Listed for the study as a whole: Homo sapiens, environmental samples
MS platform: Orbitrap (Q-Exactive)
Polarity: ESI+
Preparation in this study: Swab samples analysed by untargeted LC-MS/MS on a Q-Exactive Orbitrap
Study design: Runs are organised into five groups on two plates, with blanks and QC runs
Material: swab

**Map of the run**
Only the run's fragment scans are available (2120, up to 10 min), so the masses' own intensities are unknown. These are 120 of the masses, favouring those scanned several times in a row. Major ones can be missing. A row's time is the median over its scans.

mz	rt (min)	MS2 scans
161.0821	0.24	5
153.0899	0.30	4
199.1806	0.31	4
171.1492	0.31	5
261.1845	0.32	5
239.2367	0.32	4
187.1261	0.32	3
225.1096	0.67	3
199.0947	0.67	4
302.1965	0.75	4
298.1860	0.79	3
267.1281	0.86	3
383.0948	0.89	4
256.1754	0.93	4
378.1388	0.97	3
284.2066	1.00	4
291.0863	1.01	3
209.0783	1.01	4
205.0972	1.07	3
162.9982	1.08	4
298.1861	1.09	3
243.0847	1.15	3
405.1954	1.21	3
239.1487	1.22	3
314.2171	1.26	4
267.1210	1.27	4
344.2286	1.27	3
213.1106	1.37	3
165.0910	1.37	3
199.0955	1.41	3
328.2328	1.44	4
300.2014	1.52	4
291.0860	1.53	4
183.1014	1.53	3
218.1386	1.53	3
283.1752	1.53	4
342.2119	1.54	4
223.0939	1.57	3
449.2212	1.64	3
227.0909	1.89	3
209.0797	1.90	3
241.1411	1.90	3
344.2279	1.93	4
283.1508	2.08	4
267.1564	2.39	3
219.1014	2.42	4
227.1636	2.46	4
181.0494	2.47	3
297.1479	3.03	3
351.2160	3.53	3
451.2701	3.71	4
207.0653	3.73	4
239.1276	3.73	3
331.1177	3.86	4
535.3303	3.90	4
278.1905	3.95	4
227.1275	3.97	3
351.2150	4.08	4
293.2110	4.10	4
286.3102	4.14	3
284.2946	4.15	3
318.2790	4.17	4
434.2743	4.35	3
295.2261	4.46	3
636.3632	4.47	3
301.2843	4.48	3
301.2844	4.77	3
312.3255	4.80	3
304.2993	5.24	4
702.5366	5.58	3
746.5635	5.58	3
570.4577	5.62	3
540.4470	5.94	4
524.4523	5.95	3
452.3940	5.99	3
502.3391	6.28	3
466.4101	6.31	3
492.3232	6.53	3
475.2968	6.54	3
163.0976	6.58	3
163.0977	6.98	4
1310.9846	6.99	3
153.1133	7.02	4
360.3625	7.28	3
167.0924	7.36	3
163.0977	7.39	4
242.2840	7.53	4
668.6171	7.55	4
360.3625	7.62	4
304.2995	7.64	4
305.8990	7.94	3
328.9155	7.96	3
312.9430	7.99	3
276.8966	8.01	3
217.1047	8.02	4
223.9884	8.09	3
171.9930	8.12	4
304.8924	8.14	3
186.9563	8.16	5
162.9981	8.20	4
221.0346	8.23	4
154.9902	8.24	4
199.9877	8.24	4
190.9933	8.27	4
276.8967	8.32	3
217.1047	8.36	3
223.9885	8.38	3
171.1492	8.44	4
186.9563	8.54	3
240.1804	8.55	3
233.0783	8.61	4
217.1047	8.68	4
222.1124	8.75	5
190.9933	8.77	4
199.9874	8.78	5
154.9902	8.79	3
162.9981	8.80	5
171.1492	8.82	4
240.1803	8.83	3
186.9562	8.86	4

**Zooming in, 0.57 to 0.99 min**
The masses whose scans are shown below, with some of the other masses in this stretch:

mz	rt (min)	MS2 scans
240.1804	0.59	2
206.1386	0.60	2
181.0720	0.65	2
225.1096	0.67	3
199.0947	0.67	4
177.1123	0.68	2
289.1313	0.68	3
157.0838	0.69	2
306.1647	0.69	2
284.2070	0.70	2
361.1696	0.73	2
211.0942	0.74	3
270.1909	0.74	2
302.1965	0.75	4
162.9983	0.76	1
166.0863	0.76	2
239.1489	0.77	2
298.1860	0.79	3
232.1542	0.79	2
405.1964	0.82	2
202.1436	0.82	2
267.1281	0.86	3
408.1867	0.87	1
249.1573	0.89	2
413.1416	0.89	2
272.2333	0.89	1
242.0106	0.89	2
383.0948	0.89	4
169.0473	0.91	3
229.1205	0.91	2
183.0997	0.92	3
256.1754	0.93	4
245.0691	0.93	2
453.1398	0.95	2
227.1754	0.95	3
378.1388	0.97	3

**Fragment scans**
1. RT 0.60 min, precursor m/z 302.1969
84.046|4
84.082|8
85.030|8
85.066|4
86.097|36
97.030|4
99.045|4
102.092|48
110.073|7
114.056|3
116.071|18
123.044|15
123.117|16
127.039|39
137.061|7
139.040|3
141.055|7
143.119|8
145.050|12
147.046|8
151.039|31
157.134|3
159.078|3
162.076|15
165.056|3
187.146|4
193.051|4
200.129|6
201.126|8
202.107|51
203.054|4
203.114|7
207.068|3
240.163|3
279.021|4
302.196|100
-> [M+H]+ of C15H27NO5; best candidate, uncertain: CC1(C)CC(OC(=O)CCC(=O)O)CC(C)(C)N1CCO. This scan alone may not settle the call. Confidence 0.62.
Chance of each structure for C15H27NO5 [M+H]+: CC1(C)CC(OC(=O)CCC(=O)O)CC(C)(C)N1CCO: 0.62; something else: 0.38
Fragment ions: 86.097 = C5H12N+; 102.092 = C5H12NO+; 116.071 = C5H10NO2+; 123.044 = C7H7O2+; 123.117 = C9H15+; 127.039 = C6H7O3+; 141.055 = C7H9O3+; 145.050 = C6H9O4+; 151.039 = C8H7O3+; 162.076 = C6H12NO4+; 202.107 = C9H16NO4+; 302.196 = precursor

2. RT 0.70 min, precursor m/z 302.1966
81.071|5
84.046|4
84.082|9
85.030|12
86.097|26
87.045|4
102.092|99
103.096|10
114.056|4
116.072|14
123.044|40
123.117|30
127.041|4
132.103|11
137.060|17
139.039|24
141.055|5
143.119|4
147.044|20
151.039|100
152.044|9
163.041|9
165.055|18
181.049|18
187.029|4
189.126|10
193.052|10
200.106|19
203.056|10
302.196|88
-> [M+H]+ of C15H27NO5; best candidate, uncertain: CC1(C)CC(OC(=O)CCC(=O)O)CC(C)(C)N1CCO. Confidence 0.67.
Chance of each structure for C15H27NO5 [M+H]+: CC1(C)CC(OC(=O)CCC(=O)O)CC(C)(C)N1CCO: 0.67; something else: 0.33
Fragment ions: 81.071 = C6H9+; 86.097 = C5H12N+; 102.092 = C5H12NO+; 123.044 = C7H7O2+; 123.117 = C9H15+; 137.060 = C8H9O2+; 139.039 = C7H7O3+; 141.055 = C7H9O3+; 147.044 = C9H7O2+; 151.039 = C8H7O3+; 165.055 = C9H9O3+; 302.196 = precursor

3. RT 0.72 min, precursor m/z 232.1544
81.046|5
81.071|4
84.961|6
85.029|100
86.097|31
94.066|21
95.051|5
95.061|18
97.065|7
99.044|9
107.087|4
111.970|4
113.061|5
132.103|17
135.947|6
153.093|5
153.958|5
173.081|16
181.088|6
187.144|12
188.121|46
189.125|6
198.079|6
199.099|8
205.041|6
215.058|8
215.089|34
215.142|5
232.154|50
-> Best ion formula, uncertain: C11H22NO4+. Confidence 0.88.
Fragment ions: 85.029 = C4H5O2+; 86.097 = C5H12N+; 94.066 = C6H8N+; 97.065 = C6H9O+; 99.044 = C5H7O2+; 173.081 = C8H13O4+ (loss of C3H9N); 232.154 = precursor

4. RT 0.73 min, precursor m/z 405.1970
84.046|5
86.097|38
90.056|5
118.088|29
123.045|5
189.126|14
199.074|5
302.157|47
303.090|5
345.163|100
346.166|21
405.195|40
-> Composition C16H29N4O8+; not identified further. This scan alone may not settle the call.

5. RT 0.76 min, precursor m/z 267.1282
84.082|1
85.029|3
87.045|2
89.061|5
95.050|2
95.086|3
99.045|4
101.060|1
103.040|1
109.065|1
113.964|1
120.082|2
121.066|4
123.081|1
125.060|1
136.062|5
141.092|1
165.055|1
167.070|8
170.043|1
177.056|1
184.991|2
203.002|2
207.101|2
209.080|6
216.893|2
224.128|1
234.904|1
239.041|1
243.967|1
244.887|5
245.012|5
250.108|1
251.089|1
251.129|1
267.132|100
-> Low-mass fragments fit 120.082 C8H10N+, 109.065 C7H9O+, 103.040 C4H7O3+, 101.060 C5H9O2+, 95.050 C6H7O+, 87.045 C4H7O2+.

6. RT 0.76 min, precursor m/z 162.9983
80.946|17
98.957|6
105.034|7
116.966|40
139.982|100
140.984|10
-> Reads as inorganic or metal-containing ion. Confidence 0.80.

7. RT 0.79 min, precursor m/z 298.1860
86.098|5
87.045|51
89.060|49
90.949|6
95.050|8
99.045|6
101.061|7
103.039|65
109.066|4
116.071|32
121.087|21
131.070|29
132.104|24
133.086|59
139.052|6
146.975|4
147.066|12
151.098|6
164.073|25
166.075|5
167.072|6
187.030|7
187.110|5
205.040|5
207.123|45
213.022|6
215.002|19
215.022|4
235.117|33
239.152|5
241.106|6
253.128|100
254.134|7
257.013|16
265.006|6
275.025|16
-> Best ion formula, uncertain: C12H28NO7+. Confidence 0.59.
Fragment ions: 87.045 = C4H7O2+; 89.060 = C4H9O2+; 95.050 = C6H7O+; 101.061 = C5H9O2+; 103.039 = C4H7O3+; 131.070 = C6H11O3+; 147.066 = C6H11O4+; 207.123 = C9H19O5+ (loss of C3H9NO2); 235.117 = C10H19O6+; 253.128 = C10H21O7+ (loss of C2H7N)

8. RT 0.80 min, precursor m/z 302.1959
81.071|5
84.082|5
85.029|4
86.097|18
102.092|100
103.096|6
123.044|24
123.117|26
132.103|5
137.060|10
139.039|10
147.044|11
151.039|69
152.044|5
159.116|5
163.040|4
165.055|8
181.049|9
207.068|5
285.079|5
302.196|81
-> [M+H]+ of C15H27NO5; best candidate, uncertain: CC1(C)CC(OC(=O)CCC(=O)O)CC(C)(C)N1CCO. Confidence 0.70.
Chance of each structure for C15H27NO5 [M+H]+: CC1(C)CC(OC(=O)CCC(=O)O)CC(C)(C)N1CCO: 0.70; something else: 0.30
Fragment ions: 86.097 = C5H12N+; 102.092 = C5H12NO+; 123.044 = C7H7O2+; 123.117 = C9H15+; 137.060 = C8H9O2+; 139.039 = C7H7O3+; 147.044 = C9H7O2+; 151.039 = C8H7O3+; 163.040 = C9H7O3+; 165.055 = C9H9O3+; 302.196 = precursor

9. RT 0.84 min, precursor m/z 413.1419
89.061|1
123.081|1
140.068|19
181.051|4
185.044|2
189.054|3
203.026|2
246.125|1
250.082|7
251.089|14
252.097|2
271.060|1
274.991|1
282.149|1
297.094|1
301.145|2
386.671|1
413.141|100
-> C17H26NaO10+; most likely C17H26O10 as [M+Na]+. No structure assigned. Confidence 0.92.
Chance of each structure for C17H26O10 [M+Na]+: COc1cc(CC(O)CO)cc(OC)c1OC1OC(CO)C(O)C(O)C1O: 0.50; something else: 0.50
Fragment ions: 123.081 = C8H11O+; 185.044 = C8H9O5+; 189.054 = C11H9O3+; 250.082 = C11H15NaO5+•; 251.089 = C11H16NaO5+; 271.060 = C15H11O5+; 297.094 = C12H18NaO7+; 413.141 = precursor

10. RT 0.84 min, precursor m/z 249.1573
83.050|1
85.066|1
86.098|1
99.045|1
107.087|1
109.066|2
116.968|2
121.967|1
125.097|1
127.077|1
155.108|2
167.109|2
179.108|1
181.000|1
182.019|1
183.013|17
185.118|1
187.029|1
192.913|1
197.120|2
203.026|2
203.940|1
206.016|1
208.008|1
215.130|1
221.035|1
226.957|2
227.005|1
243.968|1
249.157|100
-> Composition C12H22N2NaO2+; not identified further. This ion alone may not settle the call.

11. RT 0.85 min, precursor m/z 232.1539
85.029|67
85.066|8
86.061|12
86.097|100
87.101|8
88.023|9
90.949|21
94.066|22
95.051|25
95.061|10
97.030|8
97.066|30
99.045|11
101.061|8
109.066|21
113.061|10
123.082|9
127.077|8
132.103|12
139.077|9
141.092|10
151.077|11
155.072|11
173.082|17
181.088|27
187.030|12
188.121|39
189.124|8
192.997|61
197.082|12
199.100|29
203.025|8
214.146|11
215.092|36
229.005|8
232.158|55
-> Mass differences fit C6H10O4 to 86.097. Low-mass fragments fit 86.097 C5H12N+, 85.029 C4H5O2+.

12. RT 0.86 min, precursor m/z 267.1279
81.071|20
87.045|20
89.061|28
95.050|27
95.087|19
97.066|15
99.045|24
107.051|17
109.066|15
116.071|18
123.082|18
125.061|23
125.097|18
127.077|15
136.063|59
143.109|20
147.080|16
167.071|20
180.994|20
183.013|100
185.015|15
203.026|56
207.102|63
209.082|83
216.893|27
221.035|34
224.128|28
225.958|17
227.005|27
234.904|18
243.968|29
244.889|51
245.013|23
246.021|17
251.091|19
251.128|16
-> Low-mass fragments fit 87.045 C4H7O2+.

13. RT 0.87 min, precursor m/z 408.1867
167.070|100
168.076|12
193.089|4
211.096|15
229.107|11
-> Comes out with scan 9, and together they fit one molecule, C17H26O10, as [M+Na]+ there and [M+NH4]+ here. [M+NH4]+ of C17H26O10; a weak lead is COc1cc(CC(O)CO)cc(OC)c1OC1OC(CO)C(O)C(O)C1O or something close to it. Confidence 0.53.
Fragment ions: 167.070 = C9H11O3+; 211.096 = C11H15O4+; 229.107 = C11H17O5+

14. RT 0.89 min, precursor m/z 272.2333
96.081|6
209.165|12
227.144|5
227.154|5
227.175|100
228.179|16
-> Mass differences fit C2H7N to 227.175. Low-mass fragments fit 96.081 C6H10N+. Candidate ion formulas, none certain: C14H30N3O2+ 0.09.

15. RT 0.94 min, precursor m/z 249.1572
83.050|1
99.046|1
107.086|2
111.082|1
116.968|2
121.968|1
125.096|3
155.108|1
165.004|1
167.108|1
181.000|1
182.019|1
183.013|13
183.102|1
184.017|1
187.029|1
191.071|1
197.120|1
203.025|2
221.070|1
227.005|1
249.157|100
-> Composition C12H22N2NaO2+; not identified further. This scan alone may not settle the call.

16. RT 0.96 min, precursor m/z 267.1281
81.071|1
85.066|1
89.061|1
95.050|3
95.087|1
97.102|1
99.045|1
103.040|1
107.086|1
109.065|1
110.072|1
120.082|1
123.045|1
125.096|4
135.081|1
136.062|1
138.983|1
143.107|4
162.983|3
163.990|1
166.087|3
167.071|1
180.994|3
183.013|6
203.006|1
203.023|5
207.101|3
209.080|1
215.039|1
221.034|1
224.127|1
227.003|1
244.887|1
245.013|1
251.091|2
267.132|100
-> Low-mass fragments fit 135.081 C9H11O+, 109.065 C7H9O+, 107.086 C8H11+, 103.040 C4H7O3+, 97.102 C7H13+, 89.061 C4H9O2+, 81.071 C6H9+.

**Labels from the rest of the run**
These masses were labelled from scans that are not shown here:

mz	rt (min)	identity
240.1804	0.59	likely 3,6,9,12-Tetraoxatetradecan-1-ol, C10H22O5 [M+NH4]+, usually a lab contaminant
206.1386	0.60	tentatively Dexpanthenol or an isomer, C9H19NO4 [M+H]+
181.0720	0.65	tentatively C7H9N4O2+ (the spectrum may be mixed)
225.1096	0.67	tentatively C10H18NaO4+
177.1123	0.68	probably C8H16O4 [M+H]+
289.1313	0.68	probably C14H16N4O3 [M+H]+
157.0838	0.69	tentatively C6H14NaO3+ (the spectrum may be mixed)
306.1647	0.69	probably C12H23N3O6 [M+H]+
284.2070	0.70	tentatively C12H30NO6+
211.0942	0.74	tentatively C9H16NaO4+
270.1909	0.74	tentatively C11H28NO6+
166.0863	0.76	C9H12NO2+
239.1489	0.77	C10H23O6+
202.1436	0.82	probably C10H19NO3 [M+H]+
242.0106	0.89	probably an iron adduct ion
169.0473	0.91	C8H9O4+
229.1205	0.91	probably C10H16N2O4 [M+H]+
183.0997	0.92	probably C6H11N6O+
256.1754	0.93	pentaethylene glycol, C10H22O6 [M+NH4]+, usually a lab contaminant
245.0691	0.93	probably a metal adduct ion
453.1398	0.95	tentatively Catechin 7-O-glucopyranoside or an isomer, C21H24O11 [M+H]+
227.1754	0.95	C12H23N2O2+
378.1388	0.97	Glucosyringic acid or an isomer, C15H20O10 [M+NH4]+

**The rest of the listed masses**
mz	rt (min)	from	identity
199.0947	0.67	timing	probably [M+Na]+ of the molecule that gives 177.1123 (C8H16O4)
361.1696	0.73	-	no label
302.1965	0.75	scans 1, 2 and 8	tentatively CC1(C)CC(OC(=O)CCC(=O)O)CC(C)(C)N1CCO, C15H27NO5 [M+H]+, usually a lab contaminant
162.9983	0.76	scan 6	probably an inorganic or metal-containing ion
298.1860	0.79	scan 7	tentatively C12H28NO7+
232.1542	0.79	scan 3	tentatively C11H22NO4+
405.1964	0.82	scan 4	probably C16H29N4O8+
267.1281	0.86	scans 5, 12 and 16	no label
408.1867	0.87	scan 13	tentatively COc1cc(CC(O)CO)cc(OC)c1OC1OC(CO)C(O)C(O)C1O or an isomer, C17H26O10 [M+NH4]+
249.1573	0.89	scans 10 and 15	probably C12H22N2NaO2+
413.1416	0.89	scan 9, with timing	probably [M+Na]+ of the molecule that gives 408.1867 (tentatively COc1cc(CC(O)CO)cc(OC)c1OC1OC(CO)C(O)C(O)C1O or an isomer)
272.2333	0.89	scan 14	no label
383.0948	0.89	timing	probably [M+Na]+ of the molecule that gives 378.1388 (Glucosyringic acid or an isomer)

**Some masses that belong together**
- At 0.68 min, 2 masses probably come from one molecule, C8H16O4: 177.1123 [M+H]+ and 199.0947 [M+Na]+.
- At 0.87 min, 2 masses probably come from one molecule, tentatively COc1cc(CC(O)CO)cc(OC)c1OC1OC(CO)C(O)C(O)C1O or an isomer (C17H26O10): 408.1867 [M+NH4]+ and 413.1416 [M+Na]+.
- At 0.97 min, 2 masses probably come from one molecule, Glucosyringic acid or an isomer (C15H20O10): 378.1388 [M+NH4]+ and 383.0948 [M+Na]+.